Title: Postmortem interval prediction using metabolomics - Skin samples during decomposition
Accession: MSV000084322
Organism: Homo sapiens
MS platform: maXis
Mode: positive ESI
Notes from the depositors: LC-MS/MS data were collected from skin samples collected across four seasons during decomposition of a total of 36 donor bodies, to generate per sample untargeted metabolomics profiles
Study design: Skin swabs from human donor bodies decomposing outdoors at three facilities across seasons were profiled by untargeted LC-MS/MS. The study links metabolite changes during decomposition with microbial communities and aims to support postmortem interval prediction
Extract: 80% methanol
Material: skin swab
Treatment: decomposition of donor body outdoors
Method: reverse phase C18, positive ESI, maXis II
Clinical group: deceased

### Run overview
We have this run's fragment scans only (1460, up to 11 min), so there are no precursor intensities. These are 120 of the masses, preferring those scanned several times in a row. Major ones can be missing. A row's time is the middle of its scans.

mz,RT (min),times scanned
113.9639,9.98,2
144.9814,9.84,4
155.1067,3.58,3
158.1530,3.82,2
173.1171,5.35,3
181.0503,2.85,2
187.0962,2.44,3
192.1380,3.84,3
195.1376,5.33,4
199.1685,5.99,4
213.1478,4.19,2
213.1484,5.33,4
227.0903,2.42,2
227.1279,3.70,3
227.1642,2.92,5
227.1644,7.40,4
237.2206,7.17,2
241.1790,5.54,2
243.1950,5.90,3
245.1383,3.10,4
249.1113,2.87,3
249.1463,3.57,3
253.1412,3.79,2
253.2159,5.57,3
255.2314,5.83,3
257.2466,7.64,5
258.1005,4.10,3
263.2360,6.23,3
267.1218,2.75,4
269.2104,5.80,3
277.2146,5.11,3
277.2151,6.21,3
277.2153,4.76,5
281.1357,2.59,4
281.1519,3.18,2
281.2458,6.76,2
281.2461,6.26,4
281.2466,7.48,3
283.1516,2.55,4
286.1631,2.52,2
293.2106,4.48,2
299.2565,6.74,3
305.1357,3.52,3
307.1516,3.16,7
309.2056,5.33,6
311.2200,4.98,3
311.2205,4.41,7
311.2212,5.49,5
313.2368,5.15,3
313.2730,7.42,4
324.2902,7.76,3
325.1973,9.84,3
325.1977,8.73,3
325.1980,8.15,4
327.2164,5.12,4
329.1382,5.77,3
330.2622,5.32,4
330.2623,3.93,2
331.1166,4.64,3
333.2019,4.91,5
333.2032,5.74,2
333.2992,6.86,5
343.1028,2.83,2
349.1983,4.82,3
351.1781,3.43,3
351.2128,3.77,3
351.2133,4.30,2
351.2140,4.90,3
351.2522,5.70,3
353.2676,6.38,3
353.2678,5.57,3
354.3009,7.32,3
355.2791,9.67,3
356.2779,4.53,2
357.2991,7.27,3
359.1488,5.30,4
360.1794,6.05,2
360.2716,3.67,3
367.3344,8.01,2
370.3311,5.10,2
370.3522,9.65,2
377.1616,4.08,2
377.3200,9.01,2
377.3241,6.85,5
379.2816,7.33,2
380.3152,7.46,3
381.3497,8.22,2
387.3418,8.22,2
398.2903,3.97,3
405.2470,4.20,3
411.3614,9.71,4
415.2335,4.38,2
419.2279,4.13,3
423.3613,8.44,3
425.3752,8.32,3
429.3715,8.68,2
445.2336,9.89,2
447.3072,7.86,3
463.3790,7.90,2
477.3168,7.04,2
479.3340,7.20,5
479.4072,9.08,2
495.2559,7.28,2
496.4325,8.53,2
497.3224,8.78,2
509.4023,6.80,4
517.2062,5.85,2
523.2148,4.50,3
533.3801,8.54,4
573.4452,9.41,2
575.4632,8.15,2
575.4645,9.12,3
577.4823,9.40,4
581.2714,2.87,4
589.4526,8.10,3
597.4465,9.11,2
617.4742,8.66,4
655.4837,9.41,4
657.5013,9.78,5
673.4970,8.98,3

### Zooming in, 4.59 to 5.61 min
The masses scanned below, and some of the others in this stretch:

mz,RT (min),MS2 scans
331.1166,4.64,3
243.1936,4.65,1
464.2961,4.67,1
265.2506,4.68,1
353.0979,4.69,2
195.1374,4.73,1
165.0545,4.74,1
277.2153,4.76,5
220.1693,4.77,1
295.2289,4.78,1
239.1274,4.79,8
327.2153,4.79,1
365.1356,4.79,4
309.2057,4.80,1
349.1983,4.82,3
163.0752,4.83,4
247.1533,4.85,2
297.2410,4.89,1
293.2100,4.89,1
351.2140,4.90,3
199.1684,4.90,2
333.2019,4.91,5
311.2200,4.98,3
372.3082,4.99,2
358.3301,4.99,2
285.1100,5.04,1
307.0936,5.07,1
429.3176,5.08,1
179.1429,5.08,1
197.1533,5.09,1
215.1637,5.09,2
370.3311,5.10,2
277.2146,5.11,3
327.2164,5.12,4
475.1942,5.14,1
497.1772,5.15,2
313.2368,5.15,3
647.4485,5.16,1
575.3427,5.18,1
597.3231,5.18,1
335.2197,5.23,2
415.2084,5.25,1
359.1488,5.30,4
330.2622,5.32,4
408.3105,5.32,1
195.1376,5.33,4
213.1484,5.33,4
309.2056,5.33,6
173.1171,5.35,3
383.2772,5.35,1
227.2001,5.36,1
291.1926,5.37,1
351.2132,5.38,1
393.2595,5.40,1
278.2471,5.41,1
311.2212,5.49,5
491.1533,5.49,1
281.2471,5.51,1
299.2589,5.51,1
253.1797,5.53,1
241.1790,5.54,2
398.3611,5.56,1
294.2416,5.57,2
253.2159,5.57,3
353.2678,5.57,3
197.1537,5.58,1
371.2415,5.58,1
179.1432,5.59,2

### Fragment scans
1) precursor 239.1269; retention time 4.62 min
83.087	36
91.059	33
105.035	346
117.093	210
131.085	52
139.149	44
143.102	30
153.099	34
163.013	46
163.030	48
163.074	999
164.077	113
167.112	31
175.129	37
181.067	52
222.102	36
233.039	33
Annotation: Likely formula C13H18O4 ([M+H]+, ion C13H19O4+). A better scan would help confirm this. Estimated probability 0.93.
Fragment ions:
  105.035 = C7H5O+
  131.085 = C10H11+
  139.149 = C10H19+
  163.074 = C10H11O2+
Ranked candidates for C13H18O4 [M+H]+:
  1-(2-hydroxypropoxy)propan-2-yl benzoate, CC(O)COCC(C)OC(=O)c1ccccc1 0.17
  1-(1-hydroxypropan-2-yloxy)propan-2-yl benzoate, CC(CO)OCC(C)OC(=O)c1ccccc1 0.08
  2-(2-hydroxypropoxy)propyl benzoate, CC(O)COC(C)COC(=O)c1ccccc1 0.08
  3-(3-hydroxypropoxy)propyl benzoate, O=C(OCCCOCCCO)c1ccccc1 0.05
  2-(1-hydroxypropan-2-yloxy)propyl benzoate, CC(CO)OC(C)COC(=O)c1ccccc1 0.04
  none of these 0.58

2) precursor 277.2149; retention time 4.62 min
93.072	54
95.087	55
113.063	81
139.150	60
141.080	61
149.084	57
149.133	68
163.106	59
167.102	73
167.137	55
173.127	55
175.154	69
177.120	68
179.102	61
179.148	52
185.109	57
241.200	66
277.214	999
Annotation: Best ion formula, uncertain: C18H29O2+.

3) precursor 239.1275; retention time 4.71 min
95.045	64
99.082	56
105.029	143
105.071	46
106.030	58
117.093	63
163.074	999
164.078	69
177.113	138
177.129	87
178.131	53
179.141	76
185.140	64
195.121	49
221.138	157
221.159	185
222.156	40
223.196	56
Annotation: Best ion formula, uncertain: C13H19O4+. Estimated probability 0.64.
Fragment ions:
  99.082 = C6H11O+
  105.071 = C8H9+
  117.093 = C6H13O2+
  163.074 = C10H11O2+
  177.129 = C12H17O+
Ranked candidates for C13H18O4 [M+H]+:
  1-(2-hydroxypropoxy)propan-2-yl benzoate, CC(O)COCC(C)OC(=O)c1ccccc1 0.14
  1-(1-hydroxypropan-2-yloxy)propan-2-yl benzoate, CC(CO)OCC(C)OC(=O)c1ccccc1 0.05
  none of these 0.81

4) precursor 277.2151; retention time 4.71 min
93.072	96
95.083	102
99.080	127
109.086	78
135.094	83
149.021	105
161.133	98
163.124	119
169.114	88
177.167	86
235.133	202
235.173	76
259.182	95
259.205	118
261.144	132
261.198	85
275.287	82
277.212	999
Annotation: Mass differences fit H2O to 259.205.

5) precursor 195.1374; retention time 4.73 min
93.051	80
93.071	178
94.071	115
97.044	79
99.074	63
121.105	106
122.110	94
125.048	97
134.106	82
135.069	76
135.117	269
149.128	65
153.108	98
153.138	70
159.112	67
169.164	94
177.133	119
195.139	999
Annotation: Likely formula C12H18O2 ([M+H]+, ion C12H19O2+).

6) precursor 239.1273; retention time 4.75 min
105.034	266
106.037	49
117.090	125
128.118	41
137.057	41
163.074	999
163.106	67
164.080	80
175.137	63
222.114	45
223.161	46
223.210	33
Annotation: Likely formula C13H18O4 ([M+H]+, ion C13H19O4+). Estimated probability 0.93. Class: Benzene and substituted derivatives. A better scan would help confirm this.
Fragment ions:
  105.034 = C7H5O+
  117.090 = C6H13O2+
  163.074 = C10H11O2+
Ranked candidates for C13H18O4 [M+H]+:
  1-(2-hydroxypropoxy)propan-2-yl benzoate, CC(O)COCC(C)OC(=O)c1ccccc1 0.17
  1-(1-hydroxypropan-2-yloxy)propan-2-yl benzoate, CC(CO)OCC(C)OC(=O)c1ccccc1 0.08
  2-(2-hydroxypropoxy)propyl benzoate, CC(O)COC(C)COC(=O)c1ccccc1 0.08
  3-(3-hydroxypropoxy)propyl benzoate, O=C(OCCCOCCCO)c1ccccc1 0.05
  2-(1-hydroxypropan-2-yloxy)propyl benzoate, CC(CO)OC(C)COC(=O)c1ccccc1 0.04
  none of these 0.58

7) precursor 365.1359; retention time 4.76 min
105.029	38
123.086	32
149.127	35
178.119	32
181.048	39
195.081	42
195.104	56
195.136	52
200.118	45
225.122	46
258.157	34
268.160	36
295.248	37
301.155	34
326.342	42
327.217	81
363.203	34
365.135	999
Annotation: Ion formula C20H22NaO5+; adduct and structure open. This ion alone may not settle the call.

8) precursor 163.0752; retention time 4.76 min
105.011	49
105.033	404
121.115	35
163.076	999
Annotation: Likely formula C10H10O2 ([M+H]+, ion C10H11O2+). Estimated probability 0.85.
Fragment ions:
  105.033 = C7H5O+
  163.076 = C10H11O2+ (precursor)

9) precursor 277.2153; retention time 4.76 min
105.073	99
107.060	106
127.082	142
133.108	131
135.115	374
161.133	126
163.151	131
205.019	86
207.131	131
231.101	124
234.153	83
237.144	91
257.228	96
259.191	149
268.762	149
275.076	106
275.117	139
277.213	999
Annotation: Ion formula C18H29O2+; adduct and structure open. A better scan would help confirm this.

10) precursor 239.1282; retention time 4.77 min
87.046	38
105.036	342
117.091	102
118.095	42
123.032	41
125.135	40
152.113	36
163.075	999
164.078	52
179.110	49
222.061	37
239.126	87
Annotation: Likely formula C13H18O4 ([M+H]+, ion C13H19O4+). Estimated probability 0.92. Class: Benzene and substituted derivatives. A better scan would help confirm this.
Fragment ions:
  117.091 = C6H13O2+
  163.075 = C10H11O2+
  239.126 = C13H19O4+ (precursor)

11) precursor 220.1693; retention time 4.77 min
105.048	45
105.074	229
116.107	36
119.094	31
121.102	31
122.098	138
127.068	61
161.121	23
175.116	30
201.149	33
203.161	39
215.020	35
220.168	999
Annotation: Ion formula C14H22NO+; adduct and structure open.

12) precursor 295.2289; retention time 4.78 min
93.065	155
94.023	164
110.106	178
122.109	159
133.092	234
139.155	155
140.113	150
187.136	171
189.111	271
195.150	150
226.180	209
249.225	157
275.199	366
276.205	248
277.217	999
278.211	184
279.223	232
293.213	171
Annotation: Ion formula C18H31O3+; adduct and structure open. A better scan would help confirm this. Some main peaks are unassigned, so the spectrum may be mixed.

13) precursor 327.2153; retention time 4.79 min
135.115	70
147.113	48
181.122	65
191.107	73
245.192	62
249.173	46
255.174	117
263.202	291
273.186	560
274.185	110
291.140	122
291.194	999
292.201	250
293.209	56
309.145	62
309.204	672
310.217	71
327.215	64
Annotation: Best ion formula, uncertain: C18H31O5+. Estimated probability 0.90.
Fragment ions:
  181.122 = C11H17O2+
  245.192 = C17H25O+
  255.174 = C18H23O+
  263.202 = C17H27O2+
  273.186 = C18H25O2+
  291.194 = C18H27O3+
  309.204 = C18H29O4+
  327.215 = C18H31O5+ (precursor)

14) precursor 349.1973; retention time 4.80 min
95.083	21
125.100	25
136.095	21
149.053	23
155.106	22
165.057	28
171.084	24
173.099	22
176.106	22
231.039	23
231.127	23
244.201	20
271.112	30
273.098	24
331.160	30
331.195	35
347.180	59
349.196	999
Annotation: Best ion formula, uncertain: C18H30NaO5+. This ion alone may not settle the call.

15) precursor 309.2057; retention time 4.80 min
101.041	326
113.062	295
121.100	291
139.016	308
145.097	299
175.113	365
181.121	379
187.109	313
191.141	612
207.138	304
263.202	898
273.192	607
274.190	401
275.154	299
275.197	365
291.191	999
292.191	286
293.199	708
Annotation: Mass differences fit CH2O2 to 263.202.

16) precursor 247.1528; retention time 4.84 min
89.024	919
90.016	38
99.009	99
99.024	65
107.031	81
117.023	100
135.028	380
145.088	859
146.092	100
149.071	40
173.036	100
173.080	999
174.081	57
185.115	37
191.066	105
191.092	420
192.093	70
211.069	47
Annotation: Likely dibutyl (s)-malate, CCCCOC(=O)CC(O)C(=O)OCCCC (C12H22O5, [M+H]+). Estimated probability 0.72.
Fragment ions:
  89.024 = C3H5O3+
  99.009 = C4H3O3+
  135.028 = C4H7O5+
  145.088 = C7H13O3+
  173.080 = C8H13O4+
  191.092 = C8H15O5+
Ranked candidates for C12H22O5 [M+H]+:
  dibutyl (s)-malate, CCCCOC(=O)CC(O)C(=O)OCCCC 0.72
  none of these 0.28

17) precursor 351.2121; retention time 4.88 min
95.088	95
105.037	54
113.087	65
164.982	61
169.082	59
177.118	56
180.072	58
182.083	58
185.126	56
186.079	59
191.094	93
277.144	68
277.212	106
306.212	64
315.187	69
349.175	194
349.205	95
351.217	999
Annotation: Best ion formula, uncertain: C20H31O5+. A better scan would help confirm this.

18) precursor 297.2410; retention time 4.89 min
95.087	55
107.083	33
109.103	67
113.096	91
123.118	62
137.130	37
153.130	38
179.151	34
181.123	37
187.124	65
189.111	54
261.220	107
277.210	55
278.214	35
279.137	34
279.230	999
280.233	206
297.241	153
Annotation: Likely formula C18H32O3 ([M+H]+, ion C18H33O3+). Estimated probability 0.90.
Fragment ions:
  95.087 = C7H11+
  113.096 = C7H13O+
  123.118 = C9H15+
  261.220 = C18H29O+
  279.230 = C18H31O2+
  297.241 = C18H33O3+ (precursor)

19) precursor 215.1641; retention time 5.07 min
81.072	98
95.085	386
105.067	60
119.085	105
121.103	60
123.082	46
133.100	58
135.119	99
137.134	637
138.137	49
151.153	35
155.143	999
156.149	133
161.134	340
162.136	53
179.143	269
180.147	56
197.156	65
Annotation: Ion formula C12H23O3+; adduct and structure open. Estimated probability 1.00.
Fragment ions:
  81.072 = C6H9+
  95.085 = C7H11+
  119.085 = C9H11+
  121.103 = C9H13+
  133.100 = C10H13+
  137.134 = C10H17+
  155.143 = C10H19O+
  161.134 = C12H17+
  179.143 = C12H19O+

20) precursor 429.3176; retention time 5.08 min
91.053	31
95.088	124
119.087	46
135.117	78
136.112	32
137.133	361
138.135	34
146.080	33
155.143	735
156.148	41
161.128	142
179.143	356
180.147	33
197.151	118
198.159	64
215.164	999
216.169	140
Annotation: Best ion formula, uncertain: C24H45O6+. Estimated probability 0.58.
Fragment ions:
  119.087 = C9H11+
  135.117 = C10H15+
  137.133 = C10H17+
  155.143 = C10H19O+
  179.143 = C12H19O+
  215.164 = C12H23O3+

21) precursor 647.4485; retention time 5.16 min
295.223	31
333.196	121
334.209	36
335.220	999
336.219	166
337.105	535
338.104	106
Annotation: Ion formula C36H64NaO8+; adduct and structure open. Estimated probability 0.98.

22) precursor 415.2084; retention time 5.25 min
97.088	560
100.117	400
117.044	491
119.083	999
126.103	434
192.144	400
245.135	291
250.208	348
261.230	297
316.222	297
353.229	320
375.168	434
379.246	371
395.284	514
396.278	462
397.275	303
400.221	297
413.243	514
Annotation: Best ion formula, uncertain: C24H31O6+. A better scan would help confirm this. Some main peaks are unassigned, so the spectrum may be mixed.

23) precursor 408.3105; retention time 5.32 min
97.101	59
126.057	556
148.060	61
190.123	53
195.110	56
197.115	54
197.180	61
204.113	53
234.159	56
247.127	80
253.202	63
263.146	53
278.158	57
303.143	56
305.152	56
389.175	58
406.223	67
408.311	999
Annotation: Best ion formula, uncertain: C24H42NO4+.

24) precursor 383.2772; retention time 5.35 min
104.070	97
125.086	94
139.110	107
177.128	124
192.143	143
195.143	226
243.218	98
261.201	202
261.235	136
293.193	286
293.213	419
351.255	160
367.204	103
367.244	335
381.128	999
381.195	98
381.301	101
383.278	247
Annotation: Mass differences fit CH4O to 351.255. Fragments with one fitting formula: 104.070 C4H10NO2+.

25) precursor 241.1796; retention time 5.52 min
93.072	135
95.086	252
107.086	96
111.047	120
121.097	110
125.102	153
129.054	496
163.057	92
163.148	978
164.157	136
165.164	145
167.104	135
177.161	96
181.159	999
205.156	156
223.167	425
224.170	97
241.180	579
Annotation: Ion formula C14H25O3+; adduct and structure open. Estimated probability 0.96.
Fragment ions:
  95.086 = C7H11+
  107.086 = C8H11+
  129.054 = C6H9O3+
  163.148 = C12H19+
  165.164 = C12H21+
  181.159 = C12H21O+
  223.167 = C14H23O2+
  241.180 = C14H25O3+ (precursor)

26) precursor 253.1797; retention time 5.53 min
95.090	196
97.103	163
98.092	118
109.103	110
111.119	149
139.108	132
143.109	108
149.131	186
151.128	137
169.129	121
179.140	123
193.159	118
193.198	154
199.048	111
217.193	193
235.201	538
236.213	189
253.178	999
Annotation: Best ion formula, uncertain: C15H25O3+.

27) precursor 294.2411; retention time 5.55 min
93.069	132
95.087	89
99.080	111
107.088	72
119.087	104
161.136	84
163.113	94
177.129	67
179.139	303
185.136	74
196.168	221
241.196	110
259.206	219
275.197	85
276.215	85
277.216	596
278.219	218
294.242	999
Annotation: Ion formula C18H32NO2+; adduct and structure open. Estimated probability 0.95.
Fragment ions:
  93.069 = C7H9+
  95.087 = C7H11+
  99.080 = C6H11O+
  119.087 = C9H11+
  163.113 = C11H15O+
  177.129 = C12H17O+
  196.168 = C12H22NO+
  241.196 = C18H25+
  259.206 = C18H27O+
  277.216 = C18H29O2+
  294.242 = C18H32NO2+ (precursor)

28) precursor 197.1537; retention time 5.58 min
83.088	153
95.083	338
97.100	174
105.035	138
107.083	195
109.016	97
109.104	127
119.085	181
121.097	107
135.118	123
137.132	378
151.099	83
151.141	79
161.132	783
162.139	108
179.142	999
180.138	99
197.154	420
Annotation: Ion formula C12H21O2+; adduct and structure open. Estimated probability 1.00.
Fragment ions:
  97.100 = C7H13+
  119.085 = C9H11+
  135.118 = C10H15+
  137.132 = C10H17+
  161.132 = C12H17+
  179.142 = C12H19O+
  197.154 = C12H21O2+ (precursor)

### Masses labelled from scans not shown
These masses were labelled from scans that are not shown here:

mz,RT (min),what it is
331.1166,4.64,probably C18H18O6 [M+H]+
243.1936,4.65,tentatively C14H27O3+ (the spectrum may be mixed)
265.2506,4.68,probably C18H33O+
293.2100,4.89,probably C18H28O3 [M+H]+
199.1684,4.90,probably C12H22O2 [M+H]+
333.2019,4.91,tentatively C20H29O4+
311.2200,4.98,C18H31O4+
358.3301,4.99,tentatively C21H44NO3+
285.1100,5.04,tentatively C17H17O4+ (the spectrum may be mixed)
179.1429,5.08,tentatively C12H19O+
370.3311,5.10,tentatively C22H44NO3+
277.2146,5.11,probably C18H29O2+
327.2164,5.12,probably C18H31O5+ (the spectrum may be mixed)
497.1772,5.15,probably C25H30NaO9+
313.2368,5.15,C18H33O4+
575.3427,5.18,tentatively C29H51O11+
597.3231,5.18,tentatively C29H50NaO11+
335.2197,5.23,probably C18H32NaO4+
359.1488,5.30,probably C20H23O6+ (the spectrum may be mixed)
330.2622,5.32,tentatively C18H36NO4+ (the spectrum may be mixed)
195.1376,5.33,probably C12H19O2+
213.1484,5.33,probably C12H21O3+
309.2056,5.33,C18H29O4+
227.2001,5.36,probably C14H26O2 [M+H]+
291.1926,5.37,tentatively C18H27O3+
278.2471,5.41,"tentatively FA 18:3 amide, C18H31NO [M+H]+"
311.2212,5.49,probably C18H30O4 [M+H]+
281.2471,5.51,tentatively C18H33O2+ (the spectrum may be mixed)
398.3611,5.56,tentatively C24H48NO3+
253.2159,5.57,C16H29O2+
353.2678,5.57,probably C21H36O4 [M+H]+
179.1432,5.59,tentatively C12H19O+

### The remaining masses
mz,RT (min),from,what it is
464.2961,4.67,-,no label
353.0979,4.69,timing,probably [M+Na]+ of the molecule that gives 331.1166 (C18H18O6)
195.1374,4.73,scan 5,probably C12H18O2 [M+H]+
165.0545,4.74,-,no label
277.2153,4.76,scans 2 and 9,tentatively C18H29O2+
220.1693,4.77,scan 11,probably C14H22NO+
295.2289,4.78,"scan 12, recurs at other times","probably C18H31O3+ (the spectrum may be mixed) (perhaps background, or a peak's tail)"
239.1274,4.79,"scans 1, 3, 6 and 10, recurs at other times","probably C13H18O4 [M+H]+ (perhaps background, or a peak's tail)"
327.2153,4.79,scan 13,tentatively C18H31O5+
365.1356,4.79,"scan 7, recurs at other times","probably C20H22NaO5+ (perhaps background, or a peak's tail)"
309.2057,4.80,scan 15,no label
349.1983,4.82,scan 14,tentatively C18H30NaO5+
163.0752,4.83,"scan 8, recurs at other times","probably C10H10O2 [M+H]+ (perhaps background, or a peak's tail)"
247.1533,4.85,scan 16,"likely dibutyl (s)-malate, C12H22O5 [M+H]+, usually a lab contaminant"
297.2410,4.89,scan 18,probably C18H32O3 [M+H]+
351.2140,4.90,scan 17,tentatively C20H31O5+
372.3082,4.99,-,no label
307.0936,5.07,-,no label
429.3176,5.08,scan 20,tentatively C24H45O6+
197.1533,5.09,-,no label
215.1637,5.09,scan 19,C12H23O3+
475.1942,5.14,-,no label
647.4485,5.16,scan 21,C36H64NaO8+
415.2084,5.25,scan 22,tentatively C24H31O6+ (the spectrum may be mixed)
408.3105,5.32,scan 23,tentatively C24H42NO4+
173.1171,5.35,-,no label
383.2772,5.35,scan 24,no label
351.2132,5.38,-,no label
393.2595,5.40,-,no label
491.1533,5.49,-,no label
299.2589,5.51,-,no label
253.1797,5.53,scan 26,tentatively C15H25O3+
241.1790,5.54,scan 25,C14H25O3+
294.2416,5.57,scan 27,C18H32NO2+
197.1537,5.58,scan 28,C12H21O2+
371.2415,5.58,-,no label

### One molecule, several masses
- At 4.64 min, 2 masses probably come from one molecule, C18H18O6: 331.1166 [M+H]+ and 353.0979 [M+Na]+.